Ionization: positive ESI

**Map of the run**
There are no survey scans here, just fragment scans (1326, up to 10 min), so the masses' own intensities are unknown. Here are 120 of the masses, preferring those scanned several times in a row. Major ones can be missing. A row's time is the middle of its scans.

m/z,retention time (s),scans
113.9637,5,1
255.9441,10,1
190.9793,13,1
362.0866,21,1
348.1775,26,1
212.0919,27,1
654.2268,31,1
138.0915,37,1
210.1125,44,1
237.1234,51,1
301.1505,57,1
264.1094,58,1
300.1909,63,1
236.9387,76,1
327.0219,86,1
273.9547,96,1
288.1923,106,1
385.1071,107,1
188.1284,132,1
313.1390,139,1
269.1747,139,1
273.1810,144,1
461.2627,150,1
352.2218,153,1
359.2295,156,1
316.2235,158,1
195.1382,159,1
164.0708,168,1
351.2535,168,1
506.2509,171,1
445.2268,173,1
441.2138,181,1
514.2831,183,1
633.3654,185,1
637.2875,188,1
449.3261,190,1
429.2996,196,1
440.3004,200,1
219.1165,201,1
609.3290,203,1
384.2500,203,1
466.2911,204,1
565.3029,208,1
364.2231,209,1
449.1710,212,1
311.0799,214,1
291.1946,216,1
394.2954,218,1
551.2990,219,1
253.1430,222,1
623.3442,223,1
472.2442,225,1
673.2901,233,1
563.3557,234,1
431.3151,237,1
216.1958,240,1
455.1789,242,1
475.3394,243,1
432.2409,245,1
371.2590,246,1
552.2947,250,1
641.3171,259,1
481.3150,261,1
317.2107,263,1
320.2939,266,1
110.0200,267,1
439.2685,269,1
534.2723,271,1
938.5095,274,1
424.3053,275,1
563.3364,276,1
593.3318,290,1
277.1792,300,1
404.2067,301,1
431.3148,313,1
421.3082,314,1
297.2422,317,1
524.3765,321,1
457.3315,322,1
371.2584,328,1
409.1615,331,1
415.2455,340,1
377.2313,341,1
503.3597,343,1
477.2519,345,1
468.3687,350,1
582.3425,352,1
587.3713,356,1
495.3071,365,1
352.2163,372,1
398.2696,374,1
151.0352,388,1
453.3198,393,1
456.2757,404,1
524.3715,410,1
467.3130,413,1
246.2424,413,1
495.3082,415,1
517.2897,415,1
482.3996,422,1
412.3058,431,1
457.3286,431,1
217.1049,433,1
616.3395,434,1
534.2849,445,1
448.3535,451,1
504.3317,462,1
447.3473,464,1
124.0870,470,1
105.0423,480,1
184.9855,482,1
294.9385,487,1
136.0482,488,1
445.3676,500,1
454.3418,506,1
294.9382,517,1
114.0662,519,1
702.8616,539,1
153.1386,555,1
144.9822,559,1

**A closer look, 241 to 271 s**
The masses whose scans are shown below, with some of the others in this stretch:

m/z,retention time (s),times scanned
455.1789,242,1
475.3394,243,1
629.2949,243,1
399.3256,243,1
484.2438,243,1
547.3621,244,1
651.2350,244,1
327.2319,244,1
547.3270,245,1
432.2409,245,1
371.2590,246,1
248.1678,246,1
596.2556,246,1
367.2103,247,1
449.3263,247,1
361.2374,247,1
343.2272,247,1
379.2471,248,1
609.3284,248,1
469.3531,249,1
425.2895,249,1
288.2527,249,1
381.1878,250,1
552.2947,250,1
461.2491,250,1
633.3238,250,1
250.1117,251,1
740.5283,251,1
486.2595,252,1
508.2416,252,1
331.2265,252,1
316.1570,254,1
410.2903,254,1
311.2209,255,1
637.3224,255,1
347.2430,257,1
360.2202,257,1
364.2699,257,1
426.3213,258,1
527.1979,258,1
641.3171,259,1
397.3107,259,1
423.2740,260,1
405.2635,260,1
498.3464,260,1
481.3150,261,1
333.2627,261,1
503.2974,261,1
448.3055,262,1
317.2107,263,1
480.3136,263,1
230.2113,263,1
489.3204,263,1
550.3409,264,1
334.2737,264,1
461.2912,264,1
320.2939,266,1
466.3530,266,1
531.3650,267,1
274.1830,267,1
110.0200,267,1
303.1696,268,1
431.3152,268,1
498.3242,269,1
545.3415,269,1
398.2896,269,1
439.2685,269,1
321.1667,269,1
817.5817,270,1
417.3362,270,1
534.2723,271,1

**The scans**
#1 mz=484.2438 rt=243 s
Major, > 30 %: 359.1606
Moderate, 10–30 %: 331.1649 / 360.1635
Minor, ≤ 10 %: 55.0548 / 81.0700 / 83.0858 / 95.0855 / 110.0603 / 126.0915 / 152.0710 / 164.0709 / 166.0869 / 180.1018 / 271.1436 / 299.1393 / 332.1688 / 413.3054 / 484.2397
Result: Ion formula C26H34N3O6+; adduct and structure open. Class: Tetrapyrroles and derivatives.
Peaks:
  55.0548 C4H7+
  83.0858 C6H11+
  126.0915 C7H12NO+
  152.0710 C8H10NO2+
  180.1018 C10H14NO2+
  271.1436 C16H19N2O2+
  331.1649 C18H23N2O4+
  359.1606 C19H23N2O5+
  484.2397 precursor

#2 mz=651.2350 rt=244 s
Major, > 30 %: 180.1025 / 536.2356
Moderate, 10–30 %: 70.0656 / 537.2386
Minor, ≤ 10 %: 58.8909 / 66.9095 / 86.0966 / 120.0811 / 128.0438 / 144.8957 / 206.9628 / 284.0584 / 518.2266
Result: By mass alone: 120.0811 C8H10N+, 86.0966 C5H12N+, 70.0656 C4H8N+. Formula candidates: C25H39N4O16+ 0.08. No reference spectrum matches.

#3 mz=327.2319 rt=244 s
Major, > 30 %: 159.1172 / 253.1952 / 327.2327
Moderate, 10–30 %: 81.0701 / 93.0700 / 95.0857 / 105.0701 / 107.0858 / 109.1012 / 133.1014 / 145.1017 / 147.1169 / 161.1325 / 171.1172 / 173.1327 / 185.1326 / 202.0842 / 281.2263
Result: Ion formula C22H31O2+; adduct and structure open.
Peaks:
  81.0701 C6H9+
  93.0700 C7H9+
  95.0857 C7H11+
  105.0701 C8H9+
  107.0858 C8H11+
  109.1012 C8H13+
  133.1014 C10H13+
  145.1017 C11H13+
  147.1169 C11H15+
  159.1172 C12H15+
  161.1325 C12H17+
  171.1172 C13H15+
  173.1327 C13H17+
  185.1326 C14H17+
  253.1952 C19H25+ (C3H6O2 lost)
  281.2263 C21H29+ (CH2O2 lost)
  327.2327 precursor

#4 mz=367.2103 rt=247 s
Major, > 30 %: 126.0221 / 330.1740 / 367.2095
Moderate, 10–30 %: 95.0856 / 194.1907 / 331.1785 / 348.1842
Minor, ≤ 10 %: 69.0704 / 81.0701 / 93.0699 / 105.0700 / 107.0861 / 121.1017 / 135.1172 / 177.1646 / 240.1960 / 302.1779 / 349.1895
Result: By mass alone: 135.1172 C10H15+, 121.1017 C9H13+, 107.0861 C8H11+, 105.0700 C8H9+, 95.0856 C7H11+, 93.0699 C7H9+, 81.0701 C6H9+, 69.0704 C5H9+. No formula scored well. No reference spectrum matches.

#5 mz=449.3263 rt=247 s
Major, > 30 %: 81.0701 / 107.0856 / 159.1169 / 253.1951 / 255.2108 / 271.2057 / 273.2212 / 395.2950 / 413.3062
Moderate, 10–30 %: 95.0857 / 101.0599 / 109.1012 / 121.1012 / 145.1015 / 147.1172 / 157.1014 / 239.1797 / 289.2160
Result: Ion formula C27H45O5+; adduct and structure open. Class: Steroids and steroid derivatives.
Ranked candidates:
  CC(CCC(O)C(C)C1C(O)CC2C3C(O)CC4CC(O)CCC4(C)C3CCC21C)C(=O)O as [M+H-H2O]+: 0.17
  CC(CCC(O)C(C)C1CCC2C3C(O)CC4CC(O)CCC4(C)C3CC(O)C12C)C(=O)O as [M+H-H2O]+: 0.09
  CC1CCC(C(C)C2CCC3C4C(O)CC5CC(O)CCC5(C)C4CC(O)C23C)OC1=O as [M+H]+: 0.03
  CC(CCC(O)C(C)C(=O)O)C1C(O)CC2C3C(O)CC4CC(O)CCC4(C)C3CCC21C as [M+H-H2O]+: 0.03
  not listed: 0.68
Peaks:
  81.0701 C6H9+
  95.0857 C7H11+
  101.0599 C5H9O2+
  107.0856 C8H11+
  109.1012 C8H13+
  121.1012 C9H13+
  145.1015 C11H13+
  147.1172 C11H15+
  157.1014 C12H13+
  159.1169 C12H15+
  239.1797 C18H23+
  255.2108 C19H27+
  271.2057 C19H27O+
  273.2212 C19H29O+
  289.2160 C19H29O2+
  395.2950 C27H39O2+ (3 H2O lost)
  413.3062 C27H41O3+ (2 H2O lost)

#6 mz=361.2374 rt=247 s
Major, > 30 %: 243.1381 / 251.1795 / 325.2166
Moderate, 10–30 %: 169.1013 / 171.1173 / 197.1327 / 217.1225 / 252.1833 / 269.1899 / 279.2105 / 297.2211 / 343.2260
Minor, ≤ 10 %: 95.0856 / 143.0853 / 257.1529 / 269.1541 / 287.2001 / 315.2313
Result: Ion formula C22H33O4+; adduct and structure open.
Peaks:
  95.0856 C7H11+
  143.0853 C11H11+
  169.1013 C13H13+
  171.1173 C13H15+
  197.1327 C15H17+
  217.1225 C14H17O2+
  243.1381 C16H19O2+
  251.1795 C19H23+
  257.1529 C17H21O2+
  269.1899 C19H25O+ (C3H8O3 lost)
  279.2105 C21H27+
  287.2001 C19H27O2+ (C3H6O2 lost)
  297.2211 C21H29O+ (CH2O2 + H2O lost)
  315.2313 C21H31O2+ (CH2O2 lost)
  325.2166 C22H29O2+ (2 H2O lost)
  343.2260 C22H31O3+ (H2O lost)

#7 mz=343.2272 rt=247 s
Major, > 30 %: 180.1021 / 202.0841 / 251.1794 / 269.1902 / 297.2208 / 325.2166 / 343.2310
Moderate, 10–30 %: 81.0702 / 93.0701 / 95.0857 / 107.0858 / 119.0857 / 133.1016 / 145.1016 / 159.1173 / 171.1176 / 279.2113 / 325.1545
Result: Ion formula C22H31O3+; adduct and structure open.
Peaks:
  81.0702 C6H9+
  93.0701 C7H9+
  95.0857 C7H11+
  107.0858 C8H11+
  119.0857 C9H11+
  133.1016 C10H13+
  145.1016 C11H13+
  159.1173 C12H15+
  171.1176 C13H15+
  251.1794 C19H23+ (C3H8O3 lost)
  269.1902 C19H25O+ (C3H6O2 lost)
  279.2113 C21H27+ (CH2O2 + H2O lost)
  297.2208 C21H29O+ (CH2O2 lost)
  325.2166 C22H29O2+ (H2O lost)
  343.2310 precursor

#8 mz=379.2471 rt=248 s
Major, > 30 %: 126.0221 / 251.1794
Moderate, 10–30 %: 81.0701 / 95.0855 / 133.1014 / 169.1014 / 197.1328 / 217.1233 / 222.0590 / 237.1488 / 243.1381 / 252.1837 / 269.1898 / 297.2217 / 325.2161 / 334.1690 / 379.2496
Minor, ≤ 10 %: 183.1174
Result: Ion formula C22H35O5+; adduct and structure open. Class: Steroids and steroid derivatives.
Peaks:
  81.0701 C6H9+
  95.0855 C7H11+
  133.1014 C10H13+
  169.1014 C13H13+
  183.1174 C14H15+
  197.1328 C15H17+
  217.1233 C14H17O2+
  237.1488 C14H21O3+
  251.1794 C19H23+
  269.1898 C19H25O+
  297.2217 C21H29O+
  325.2161 C22H29O2+ (3 H2O lost)
  379.2496 precursor

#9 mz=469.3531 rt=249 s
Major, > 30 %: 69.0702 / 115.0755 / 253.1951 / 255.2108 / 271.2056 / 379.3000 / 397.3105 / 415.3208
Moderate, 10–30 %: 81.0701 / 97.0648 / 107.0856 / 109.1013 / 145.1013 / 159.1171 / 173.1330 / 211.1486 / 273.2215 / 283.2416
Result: Likely formula C27H48O6 ([M+H]+, ion C27H49O6+).
Peaks:
  69.0702 C5H9+
  81.0701 C6H9+
  97.0648 C6H9O+
  107.0856 C8H11+
  109.1013 C8H13+
  115.0755 C6H11O2+
  145.1013 C11H13+
  159.1171 C12H15+
  173.1330 C13H17+
  211.1486 C16H19+
  253.1951 C19H25+
  255.2108 C19H27+
  379.3000 C27H39O+
  397.3105 C27H41O2+
  415.3208 C27H43O3+ (3 H2O lost)

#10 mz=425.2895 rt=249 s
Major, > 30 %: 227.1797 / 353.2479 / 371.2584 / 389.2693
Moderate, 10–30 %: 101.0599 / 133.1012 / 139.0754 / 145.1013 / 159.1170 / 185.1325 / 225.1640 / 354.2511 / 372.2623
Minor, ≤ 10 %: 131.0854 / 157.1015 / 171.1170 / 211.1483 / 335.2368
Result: Likely formula C24H40O6 ([M+H]+, ion C24H41O6+). Class: Steroids and steroid derivatives.
Ranked candidates for C24H40O6 [M+H]+:
  CC(CCC(=O)O)C1CCC2C3C(O)C(O)C4CC(O)CCC4(C)C3CC(O)C12C: 0.17
  CC(CCC(=O)O)C1(O)CCC2C3C(O)CC4CC(O)CCC4(C)C3CC(O)C21C: 0.12
  CC(CCC(=O)O)C1C(O)CC2C3C(O)CC4CC(O)CCC4(C)C3CC(O)C21C: 0.08
  1beta-Hydroxycholic acid, CC(CCC(=O)O)C1CCC2C3C(O)CC4CC(O)CC(O)C4(C)C3CC(O)C12C: 0.08
  not listed: 0.55
Peaks:
  101.0599 C5H9O2+
  131.0854 C10H11+
  133.1012 C10H13+
  139.0754 C8H11O2+
  145.1013 C11H13+
  157.1015 C12H13+
  159.1170 C12H15+
  171.1170 C13H15+
  185.1325 C14H17+
  211.1483 C16H19+
  225.1640 C17H21+
  227.1797 C17H23+
  335.2368 C24H31O+
  353.2479 C24H33O2+
  371.2584 C24H35O3+ (3 H2O lost)
  389.2693 C24H37O4+ (2 H2O lost)

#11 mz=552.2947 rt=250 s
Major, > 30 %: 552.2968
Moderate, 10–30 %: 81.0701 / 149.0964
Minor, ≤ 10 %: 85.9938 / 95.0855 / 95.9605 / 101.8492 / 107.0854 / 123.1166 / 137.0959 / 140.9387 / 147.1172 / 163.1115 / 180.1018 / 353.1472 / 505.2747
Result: Likely formula C27H47NO7S ([M+Na]+, ion C27H47NNaO7S+). This ion alone may not settle the call.
Peaks:
  81.0701 C6H9+
  95.0855 C7H11+
  107.0854 C8H11+
  123.1166 C9H15+
  137.0959 C9H13O+
  147.1172 C11H15+
  149.0964 C10H13O+
  163.1115 C11H15O+
  180.1018 C10H14NO2+
  552.2968 precursor

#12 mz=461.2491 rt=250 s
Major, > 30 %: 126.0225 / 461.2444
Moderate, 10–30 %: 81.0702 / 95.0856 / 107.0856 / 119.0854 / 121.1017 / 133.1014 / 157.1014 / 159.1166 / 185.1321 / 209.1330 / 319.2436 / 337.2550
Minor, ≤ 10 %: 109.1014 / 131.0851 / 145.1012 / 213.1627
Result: By mass alone: 159.1166 C12H15+, 157.1014 C12H13+, 145.1012 C11H13+, 133.1014 C10H13+, 131.0851 C10H11+, 121.1017 C9H13+, 119.0854 C9H11+, 109.1014 C8H13+, 107.0856 C8H11+, 95.0856 C7H11+, 81.0702 C6H9+. No formula scored well. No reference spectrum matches.

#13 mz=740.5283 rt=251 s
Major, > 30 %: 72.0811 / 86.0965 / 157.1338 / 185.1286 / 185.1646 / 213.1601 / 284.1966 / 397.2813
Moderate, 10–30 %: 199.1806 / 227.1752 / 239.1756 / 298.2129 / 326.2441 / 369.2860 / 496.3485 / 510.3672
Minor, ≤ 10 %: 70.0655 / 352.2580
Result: Likely formula C37H69N7O8 ([M+H]+, ion C37H70N7O8+).
Peaks:
  70.0655 C4H8N+
  72.0811 C4H10N+
  86.0965 C5H12N+
  157.1338 C8H17N2O+
  185.1286 C9H17N2O2+
  185.1646 C10H21N2O+
  199.1806 C11H23N2O+
  213.1601 C11H21N2O2+
  227.1752 C12H23N2O2+
  239.1756 C13H23N2O2+
  284.1966 C14H26N3O3+
  298.2129 C15H28N3O3+
  326.2441 C17H32N3O3+
  369.2860 C19H37N4O3+
  510.3672 C26H48N5O5+

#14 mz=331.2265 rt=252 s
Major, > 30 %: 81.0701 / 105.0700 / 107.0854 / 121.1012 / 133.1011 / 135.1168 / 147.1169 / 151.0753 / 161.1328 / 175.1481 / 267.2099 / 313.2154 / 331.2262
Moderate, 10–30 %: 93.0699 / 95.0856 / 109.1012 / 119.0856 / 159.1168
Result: Level 3: related to the [M+H-H2O]+ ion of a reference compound, CC1CCC2(C)C(CO)=CCCC2C1(C)CCC(=CC(=O)O)CO, with +C (+12.0000 Da). Ion formula C21H31O3+. The formula is firmer than the structure.
Peaks:
  81.0701 C6H9+
  93.0699 C7H9+
  95.0856 C7H11+
  105.0700 C8H9+
  107.0854 C8H11+
  109.1012 C8H13+
  119.0856 C9H11+
  121.1012 C9H13+
  133.1011 C10H13+
  135.1168 C10H15+
  147.1169 C11H15+
  151.0753 C9H11O2+
  159.1168 C12H15+
  161.1328 C12H17+
  175.1481 C13H19+
  267.2099 C20H27+ (CH2O2 + H2O lost)
  313.2154 C21H29O2+ (H2O lost)
  331.2262 precursor

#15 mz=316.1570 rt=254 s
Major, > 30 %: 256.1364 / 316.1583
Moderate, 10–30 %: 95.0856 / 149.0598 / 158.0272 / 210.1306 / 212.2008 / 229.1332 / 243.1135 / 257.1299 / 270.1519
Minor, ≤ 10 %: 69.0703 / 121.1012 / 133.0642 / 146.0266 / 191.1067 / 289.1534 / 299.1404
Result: Mass differences fit CH2O2 to 270.1519, C2H4O2 to 256.1364. By mass alone: 121.1012 C9H13+, 95.0856 C7H11+, 69.0703 C5H9+. Formula candidates: C15H26NO4S+ 0.37. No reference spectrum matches.

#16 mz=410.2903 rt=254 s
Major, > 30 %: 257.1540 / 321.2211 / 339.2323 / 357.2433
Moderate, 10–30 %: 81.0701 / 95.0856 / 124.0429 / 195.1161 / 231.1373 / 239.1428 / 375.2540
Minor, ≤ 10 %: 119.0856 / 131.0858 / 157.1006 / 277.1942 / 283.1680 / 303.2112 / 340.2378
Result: Likely formula C23H36O5 ([M+NH4]+, ion C23H40NO5+).
Ranked candidates for C23H36O5 [M+NH4]+:
  20,22-dihydrodigoxigenin, CC12CCC(O)CC1CCC1C2CC(O)C2(C)C(C3COC(=O)C3)CCC12O: 0.12
  CC12CCC(O)CC1CC(=O)C1C2CC(O)C2(C)C(CCCC(=O)O)CCC12: 0.05
  CCCC1(C(O)CC=CC2C(O)CC(=O)C2CC=CCCCC(=O)O)CCC1: 0.04
  CC(CCC(=O)O)C1CCC2C3C(O)CC4CC(O)CCC4(C)C3CC3OC312: 0.03
  not listed: 0.76
Peaks:
  81.0701 C6H9+
  95.0856 C7H11+
  119.0856 C9H11+
  131.0858 C10H11+
  157.1006 C12H13+
  195.1161 C15H15+
  277.1942 C21H25+
  321.2211 C23H29O+
  339.2323 C23H31O2+
  357.2433 C23H33O3+ (2 H2O + NH3 lost)
  375.2540 C23H35O4+ (H2O + NH3 lost)

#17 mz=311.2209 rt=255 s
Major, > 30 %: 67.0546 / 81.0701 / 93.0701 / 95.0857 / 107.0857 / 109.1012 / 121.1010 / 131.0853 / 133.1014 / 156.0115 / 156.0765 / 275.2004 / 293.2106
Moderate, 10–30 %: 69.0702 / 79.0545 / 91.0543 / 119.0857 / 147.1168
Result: Ion formula C18H31O4+; adduct and structure open. Class: Fatty Acyls.
Peaks:
  67.0546 C5H7+
  69.0702 C5H9+
  79.0545 C6H7+
  81.0701 C6H9+
  91.0543 C7H7+
  93.0701 C7H9+
  95.0857 C7H11+
  107.0857 C8H11+
  109.1012 C8H13+
  119.0857 C9H11+
  121.1010 C9H13+
  131.0853 C10H11+
  133.1014 C10H13+
  147.1168 C11H15+
  275.2004 C18H27O2+ (2 H2O lost)
  293.2106 C18H29O3+ (H2O lost)

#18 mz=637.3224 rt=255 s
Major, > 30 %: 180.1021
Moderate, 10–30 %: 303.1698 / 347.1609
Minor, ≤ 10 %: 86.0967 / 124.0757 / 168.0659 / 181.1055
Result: Ion formula C30H51N2NaO9P+; adduct and structure open. This ion alone may not settle the call.
Peaks:
  124.0757 C7H10NO+
  168.0659 C8H10NO3+
  180.1021 C10H14NO2+

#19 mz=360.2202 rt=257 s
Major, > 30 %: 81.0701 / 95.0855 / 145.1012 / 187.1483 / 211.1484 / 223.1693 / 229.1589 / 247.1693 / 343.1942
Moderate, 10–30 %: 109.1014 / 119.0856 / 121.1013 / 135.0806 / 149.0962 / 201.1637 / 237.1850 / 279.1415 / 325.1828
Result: Ion formula probably C18H34NO4S+.
Peaks:
  81.0701 C6H9+
  95.0855 C7H11+
  109.1014 C8H13+
  119.0856 C9H11+
  121.1013 C9H13+
  135.0806 C9H11O+
  145.1012 C11H13+
  149.0962 C10H13O+
  187.1483 C14H19+
  201.1637 C15H21+
  211.1484 C16H19+
  223.1693 C14H23O2+
  229.1589 C16H21O+
  237.1850 C15H25O2+
  247.1693 C16H23O2+
  279.1415 C16H23O2S+
  325.1828 C18H29O3S+ (H2O + NH3 lost)
  343.1942 C18H31O4S+ (NH3 lost)

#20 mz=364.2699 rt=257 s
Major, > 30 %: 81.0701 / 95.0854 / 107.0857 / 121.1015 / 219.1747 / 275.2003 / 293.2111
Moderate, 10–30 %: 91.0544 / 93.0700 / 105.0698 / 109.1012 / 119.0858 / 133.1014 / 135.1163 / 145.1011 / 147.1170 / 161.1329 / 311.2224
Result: Likely formula C18H34O6 ([M+NH4]+, ion C18H38NO6+). Class: Fatty Acyls.
Ranked candidates for C18H34O6 [M+NH4]+:
  Phloionic acid, O=C(O)CCCCCCCC(O)C(O)CCCCCCCC(=O)O: 0.46
  not listed: 0.54
Peaks:
  81.0701 C6H9+
  91.0544 C7H7+
  93.0700 C7H9+
  95.0854 C7H11+
  105.0698 C8H9+
  107.0857 C8H11+
  109.1012 C8H13+
  119.0858 C9H11+
  121.1015 C9H13+
  133.1014 C10H13+
  135.1163 C10H15+
  145.1011 C11H13+
  147.1170 C11H15+
  161.1329 C12H17+
  219.1747 C15H23O+
  275.2003 C18H27O2+
  293.2111 C18H29O3+
  311.2224 C18H31O4+ (2 H2O + NH3 lost)

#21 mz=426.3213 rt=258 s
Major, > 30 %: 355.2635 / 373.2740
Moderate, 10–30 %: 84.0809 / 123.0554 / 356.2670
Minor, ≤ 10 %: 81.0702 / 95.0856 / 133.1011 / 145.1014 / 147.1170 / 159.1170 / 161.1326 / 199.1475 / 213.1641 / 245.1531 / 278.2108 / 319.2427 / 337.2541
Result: Ion formula C24H44NO5+; adduct and structure open. Class: Steroids and steroid derivatives.
Peaks:
  81.0702 C6H9+
  95.0856 C7H11+
  133.1011 C10H13+
  145.1014 C11H13+
  147.1170 C11H15+
  159.1170 C12H15+
  161.1326 C12H17+
  199.1475 C15H19+
  213.1641 C16H21+
  278.2108 C17H28NO2+
  337.2541 C24H33O+
  355.2635 C24H35O2+
  373.2740 C24H37O3+ (2 H2O + NH3 lost)

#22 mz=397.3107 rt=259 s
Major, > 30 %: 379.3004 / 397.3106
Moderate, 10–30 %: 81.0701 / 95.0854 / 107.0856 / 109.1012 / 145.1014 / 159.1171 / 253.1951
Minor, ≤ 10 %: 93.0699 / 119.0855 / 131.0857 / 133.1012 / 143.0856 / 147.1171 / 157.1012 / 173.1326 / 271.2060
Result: Ion formula C27H41O2+; adduct and structure open.
Peaks:
  81.0701 C6H9+
  93.0699 C7H9+
  95.0854 C7H11+
  107.0856 C8H11+
  109.1012 C8H13+
  119.0855 C9H11+
  131.0857 C10H11+
  133.1012 C10H13+
  143.0856 C11H11+
  145.1014 C11H13+
  147.1171 C11H15+
  157.1012 C12H13+
  159.1171 C12H15+
  173.1326 C13H17+
  253.1951 C19H25+
  271.2060 C19H27O+
  379.3004 C27H39O+ (H2O lost)
  397.3106 precursor

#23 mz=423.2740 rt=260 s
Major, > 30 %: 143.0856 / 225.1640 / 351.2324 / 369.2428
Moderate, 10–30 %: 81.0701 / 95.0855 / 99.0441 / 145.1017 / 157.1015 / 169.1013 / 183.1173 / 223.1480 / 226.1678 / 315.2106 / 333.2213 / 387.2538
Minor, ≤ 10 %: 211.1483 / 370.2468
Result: Ion formula C24H39O6+; adduct and structure open. This ion alone may not settle the call.
Peaks:
  81.0701 C6H9+
  95.0855 C7H11+
  99.0441 C5H7O2+
  143.0856 C11H11+
  145.1017 C11H13+
  157.1015 C12H13+
  169.1013 C13H13+
  183.1173 C14H15+
  211.1483 C16H19+
  223.1480 C17H19+
  225.1640 C17H21+
  333.2213 C24H29O+
  351.2324 C24H31O2+
  369.2428 C24H33O3+ (3 H2O lost)
  387.2538 C24H35O4+ (2 H2O lost)

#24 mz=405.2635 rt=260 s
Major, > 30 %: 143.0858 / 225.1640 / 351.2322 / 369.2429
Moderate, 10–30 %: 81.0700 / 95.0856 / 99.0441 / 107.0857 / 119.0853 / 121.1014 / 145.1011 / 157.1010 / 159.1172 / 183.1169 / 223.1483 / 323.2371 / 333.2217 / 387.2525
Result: Likely formula C24H36O5 ([M+H]+, ion C24H37O5+).
Peaks:
  81.0700 C6H9+
  95.0856 C7H11+
  99.0441 C5H7O2+
  107.0857 C8H11+
  119.0853 C9H11+
  121.1014 C9H13+
  143.0858 C11H11+
  145.1011 C11H13+
  157.1010 C12H13+
  159.1172 C12H15+
  183.1169 C14H15+
  225.1640 C17H21+
  323.2371 C23H31O+
  333.2217 C24H29O+
  351.2322 C24H31O2+ (3 H2O lost)
  369.2429 C24H33O3+ (2 H2O lost)
  387.2525 C24H35O4+ (H2O lost)

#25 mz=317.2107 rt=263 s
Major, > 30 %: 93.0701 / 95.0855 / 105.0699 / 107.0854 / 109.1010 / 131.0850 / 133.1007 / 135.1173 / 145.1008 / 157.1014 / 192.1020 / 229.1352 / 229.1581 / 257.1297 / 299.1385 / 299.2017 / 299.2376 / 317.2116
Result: Ion formula C20H29O3+; adduct and structure open.
Peaks:
  93.0701 C7H9+
  95.0855 C7H11+
  105.0699 C8H9+
  107.0854 C8H11+
  109.1010 C8H13+
  131.0850 C10H11+
  133.1007 C10H13+
  135.1173 C10H15+
  145.1008 C11H13+
  157.1014 C12H13+
  229.1581 C16H21O+ (C4H8O2 lost)
  299.2017 C20H27O2+ (H2O lost)
  317.2116 precursor

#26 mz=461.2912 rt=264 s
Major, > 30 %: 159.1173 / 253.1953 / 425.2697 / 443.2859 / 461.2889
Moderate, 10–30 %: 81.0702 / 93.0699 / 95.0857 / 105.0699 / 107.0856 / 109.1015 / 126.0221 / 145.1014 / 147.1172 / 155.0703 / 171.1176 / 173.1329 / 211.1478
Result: Mass differences fit 2 H2O to 425.2697. By mass alone: 173.1329 C13H17+, 171.1176 C13H15+, 159.1173 C12H15+, 147.1172 C11H15+, 145.1014 C11H13+, 109.1015 C8H13+, 107.0856 C8H11+, 105.0699 C8H9+, 95.0857 C7H11+, 93.0699 C7H9+, 81.0702 C6H9+. No formula scored well. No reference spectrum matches.

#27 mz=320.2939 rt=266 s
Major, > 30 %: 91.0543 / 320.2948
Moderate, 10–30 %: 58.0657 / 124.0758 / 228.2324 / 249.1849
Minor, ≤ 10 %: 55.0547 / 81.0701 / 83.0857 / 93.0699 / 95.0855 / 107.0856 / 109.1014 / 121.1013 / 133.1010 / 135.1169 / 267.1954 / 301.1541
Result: Ion formula probably C21H38NO+.
Ranked candidates for C21H38NO [M]+:
  benzyl-(2-hydroxydodecyl)-dimethylazanium, CCCCCCCCCCC(O)C[N+](C)(C)Cc1ccccc1: 0.21
  benzyl-(7-hydroxydodecyl)-dimethylazanium, CCCCCC(O)CCCCCC[N+](C)(C)Cc1ccccc1: 0.14
  benzyl-(5-hydroxydodecyl)-dimethylazanium, CCCCCCCC(O)CCCC[N+](C)(C)Cc1ccccc1: 0.13
  not listed: 0.52
Peaks:
  55.0547 C4H7+
  58.0657 C3H8N+
  81.0701 C6H9+
  83.0857 C6H11+
  91.0543 C7H7+
  93.0699 C7H9+
  95.0855 C7H11+
  107.0856 C8H11+
  109.1014 C8H13+
  121.1013 C9H13+
  124.0758 C7H10NO+
  133.1010 C10H13+
  135.1169 C10H15+
  228.2324 C14H30NO+ (C7H8 lost)
  320.2948 precursor

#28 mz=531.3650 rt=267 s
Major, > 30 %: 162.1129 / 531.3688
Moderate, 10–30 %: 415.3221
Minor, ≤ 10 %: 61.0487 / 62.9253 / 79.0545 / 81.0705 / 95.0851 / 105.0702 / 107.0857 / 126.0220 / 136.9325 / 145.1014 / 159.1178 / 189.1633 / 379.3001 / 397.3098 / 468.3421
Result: By mass alone: 162.1129 C7H16NO3+, 159.1178 C12H15+, 145.1014 C11H13+, 107.0857 C8H11+, 105.0702 C8H9+, 95.0851 C7H11+, 81.0705 C6H9+, 79.0545 C6H7+. No formula scored well. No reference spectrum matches.

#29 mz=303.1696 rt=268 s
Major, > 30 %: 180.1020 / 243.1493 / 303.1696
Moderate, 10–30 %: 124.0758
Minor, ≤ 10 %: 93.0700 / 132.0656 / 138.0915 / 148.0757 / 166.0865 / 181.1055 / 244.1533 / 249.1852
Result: Likely formula C17H22N2O3 ([M+H]+, ion C17H23N2O3+). Class: Tetrapyrroles and derivatives.
Ranked candidates for C17H22N2O3 [M+H]+:
  CCC1=C(C)C(=O)NC1=Cc1[nH]c(C)c(CCC(=O)O)c1C: 0.17
  CCC1=C(C)C(=O)NC1=Cc1[nH]c(C)c(CC(=O)OC)c1C: 0.04
  C=CC1=C(C)C(Cc2[nH]cc(CCC(=O)OC)c2C)NC1=O: 0.04
  not listed: 0.75
Peaks:
  124.0758 C7H10NO+
  132.0656 C5H10NO3+
  138.0915 C8H12NO+
  148.0757 C9H10NO+
  166.0865 C9H12NO2+
  180.1020 C10H14NO2+
  243.1493 C15H19N2O+ (C2H4O2 lost)
  303.1696 precursor

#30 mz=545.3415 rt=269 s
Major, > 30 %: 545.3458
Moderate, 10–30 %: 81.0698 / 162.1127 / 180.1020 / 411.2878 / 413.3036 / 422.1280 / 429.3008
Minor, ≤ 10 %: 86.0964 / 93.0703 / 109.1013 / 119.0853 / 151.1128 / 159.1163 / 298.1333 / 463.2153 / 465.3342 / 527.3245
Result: By mass alone: 162.1127 C7H16NO3+, 159.1163 C12H15+, 119.0853 C9H11+, 109.1013 C8H13+, 93.0703 C7H9+, 86.0964 C5H12N+, 81.0698 C6H9+. No formula scored well. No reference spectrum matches.

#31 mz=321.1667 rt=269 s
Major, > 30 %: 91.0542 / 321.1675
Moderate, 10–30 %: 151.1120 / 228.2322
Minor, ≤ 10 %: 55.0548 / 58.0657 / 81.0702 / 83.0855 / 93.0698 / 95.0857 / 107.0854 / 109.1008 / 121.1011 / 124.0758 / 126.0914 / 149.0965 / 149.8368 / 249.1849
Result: Ion formula probably C16H26NaO5+. This ion alone may not settle the call.
Peaks:
  55.0548 C4H7+
  81.0702 C6H9+
  83.0855 C6H11+
  91.0542 C7H7+
  93.0698 C7H9+
  95.0857 C7H11+
  107.0854 C8H11+
  109.1008 C8H13+
  121.1011 C9H13+
  149.0965 C10H13O+
  151.1120 C10H15O+
  321.1675 precursor

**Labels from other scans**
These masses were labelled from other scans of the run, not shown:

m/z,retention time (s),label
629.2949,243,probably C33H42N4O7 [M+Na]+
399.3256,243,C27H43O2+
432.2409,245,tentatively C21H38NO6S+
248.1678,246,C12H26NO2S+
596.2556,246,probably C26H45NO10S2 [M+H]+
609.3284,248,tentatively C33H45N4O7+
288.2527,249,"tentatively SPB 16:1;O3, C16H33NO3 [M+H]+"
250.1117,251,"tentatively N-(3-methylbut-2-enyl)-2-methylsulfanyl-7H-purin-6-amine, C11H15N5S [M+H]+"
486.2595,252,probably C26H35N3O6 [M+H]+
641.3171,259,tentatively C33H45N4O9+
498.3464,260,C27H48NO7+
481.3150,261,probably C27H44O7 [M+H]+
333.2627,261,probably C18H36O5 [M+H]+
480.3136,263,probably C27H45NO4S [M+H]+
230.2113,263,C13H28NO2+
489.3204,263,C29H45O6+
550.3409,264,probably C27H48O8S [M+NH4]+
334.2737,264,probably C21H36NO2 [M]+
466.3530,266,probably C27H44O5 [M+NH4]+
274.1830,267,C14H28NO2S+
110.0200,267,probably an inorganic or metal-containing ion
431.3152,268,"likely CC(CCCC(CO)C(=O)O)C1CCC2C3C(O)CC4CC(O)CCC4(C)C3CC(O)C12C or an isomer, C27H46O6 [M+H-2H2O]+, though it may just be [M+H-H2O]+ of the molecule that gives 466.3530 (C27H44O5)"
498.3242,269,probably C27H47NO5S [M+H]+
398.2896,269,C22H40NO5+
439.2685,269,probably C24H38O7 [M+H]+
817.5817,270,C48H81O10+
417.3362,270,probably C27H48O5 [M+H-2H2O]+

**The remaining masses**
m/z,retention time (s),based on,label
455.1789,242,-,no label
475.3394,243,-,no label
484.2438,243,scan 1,C26H34N3O6+
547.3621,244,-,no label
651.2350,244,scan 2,no label
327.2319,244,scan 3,C22H31O2+
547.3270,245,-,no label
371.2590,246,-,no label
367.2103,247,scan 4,no label
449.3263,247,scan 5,C27H45O5+
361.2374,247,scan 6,C22H33O4+
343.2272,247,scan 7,C22H31O3+
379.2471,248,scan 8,C22H35O5+
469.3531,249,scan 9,probably C27H48O6 [M+H]+
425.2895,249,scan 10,probably C24H40O6 [M+H]+
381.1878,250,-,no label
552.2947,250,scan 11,probably C27H47NO7S [M+Na]+
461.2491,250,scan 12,no label
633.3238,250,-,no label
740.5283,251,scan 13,probably C37H69N7O8 [M+H]+
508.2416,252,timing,probably [M+Na]+ of the molecule that gives 486.2595 (C26H35N3O6)
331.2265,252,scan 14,C21H31O3+
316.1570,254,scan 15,no label
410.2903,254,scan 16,probably C23H36O5 [M+NH4]+
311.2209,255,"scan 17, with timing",probably [M+H-2H2O]+ of the molecule that gives 364.2699 (C18H34O6)
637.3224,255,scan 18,probably C30H51N2NaO9P+
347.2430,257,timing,probably [M+H]+ of the molecule that gives 364.2699 (C18H34O6)
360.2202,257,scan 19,tentatively C18H34NO4S+
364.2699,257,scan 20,probably C18H34O6 [M+NH4]+
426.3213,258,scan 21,C24H44NO5+
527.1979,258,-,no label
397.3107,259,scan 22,C27H41O2+
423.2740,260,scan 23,probably C24H39O6+
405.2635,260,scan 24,probably C24H36O5 [M+H]+
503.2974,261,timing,probably [M+Na]+ of the molecule that gives 481.3150 (C27H44O7)
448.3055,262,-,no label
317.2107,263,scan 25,C20H29O3+
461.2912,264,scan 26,no label
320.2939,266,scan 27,tentatively C21H38NO+
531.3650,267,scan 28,no label
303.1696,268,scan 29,probably C17H22N2O3 [M+H]+
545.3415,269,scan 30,no label
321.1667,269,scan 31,tentatively C16H26NaO5+
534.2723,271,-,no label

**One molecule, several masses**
- At 252 s, 2 masses probably come from one molecule, C26H35N3O6: 486.2595 [M+H]+ and 508.2416 [M+Na]+.
- At 257 s, 3 masses probably come from one molecule, C18H34O6: 364.2699 [M+NH4]+, 347.2430 [M+H]+ and 311.2209 [M+H-2H2O]+.
- At 261 s, 2 masses probably come from one molecule, C27H44O7: 481.3150 [M+H]+ and 503.2974 [M+Na]+.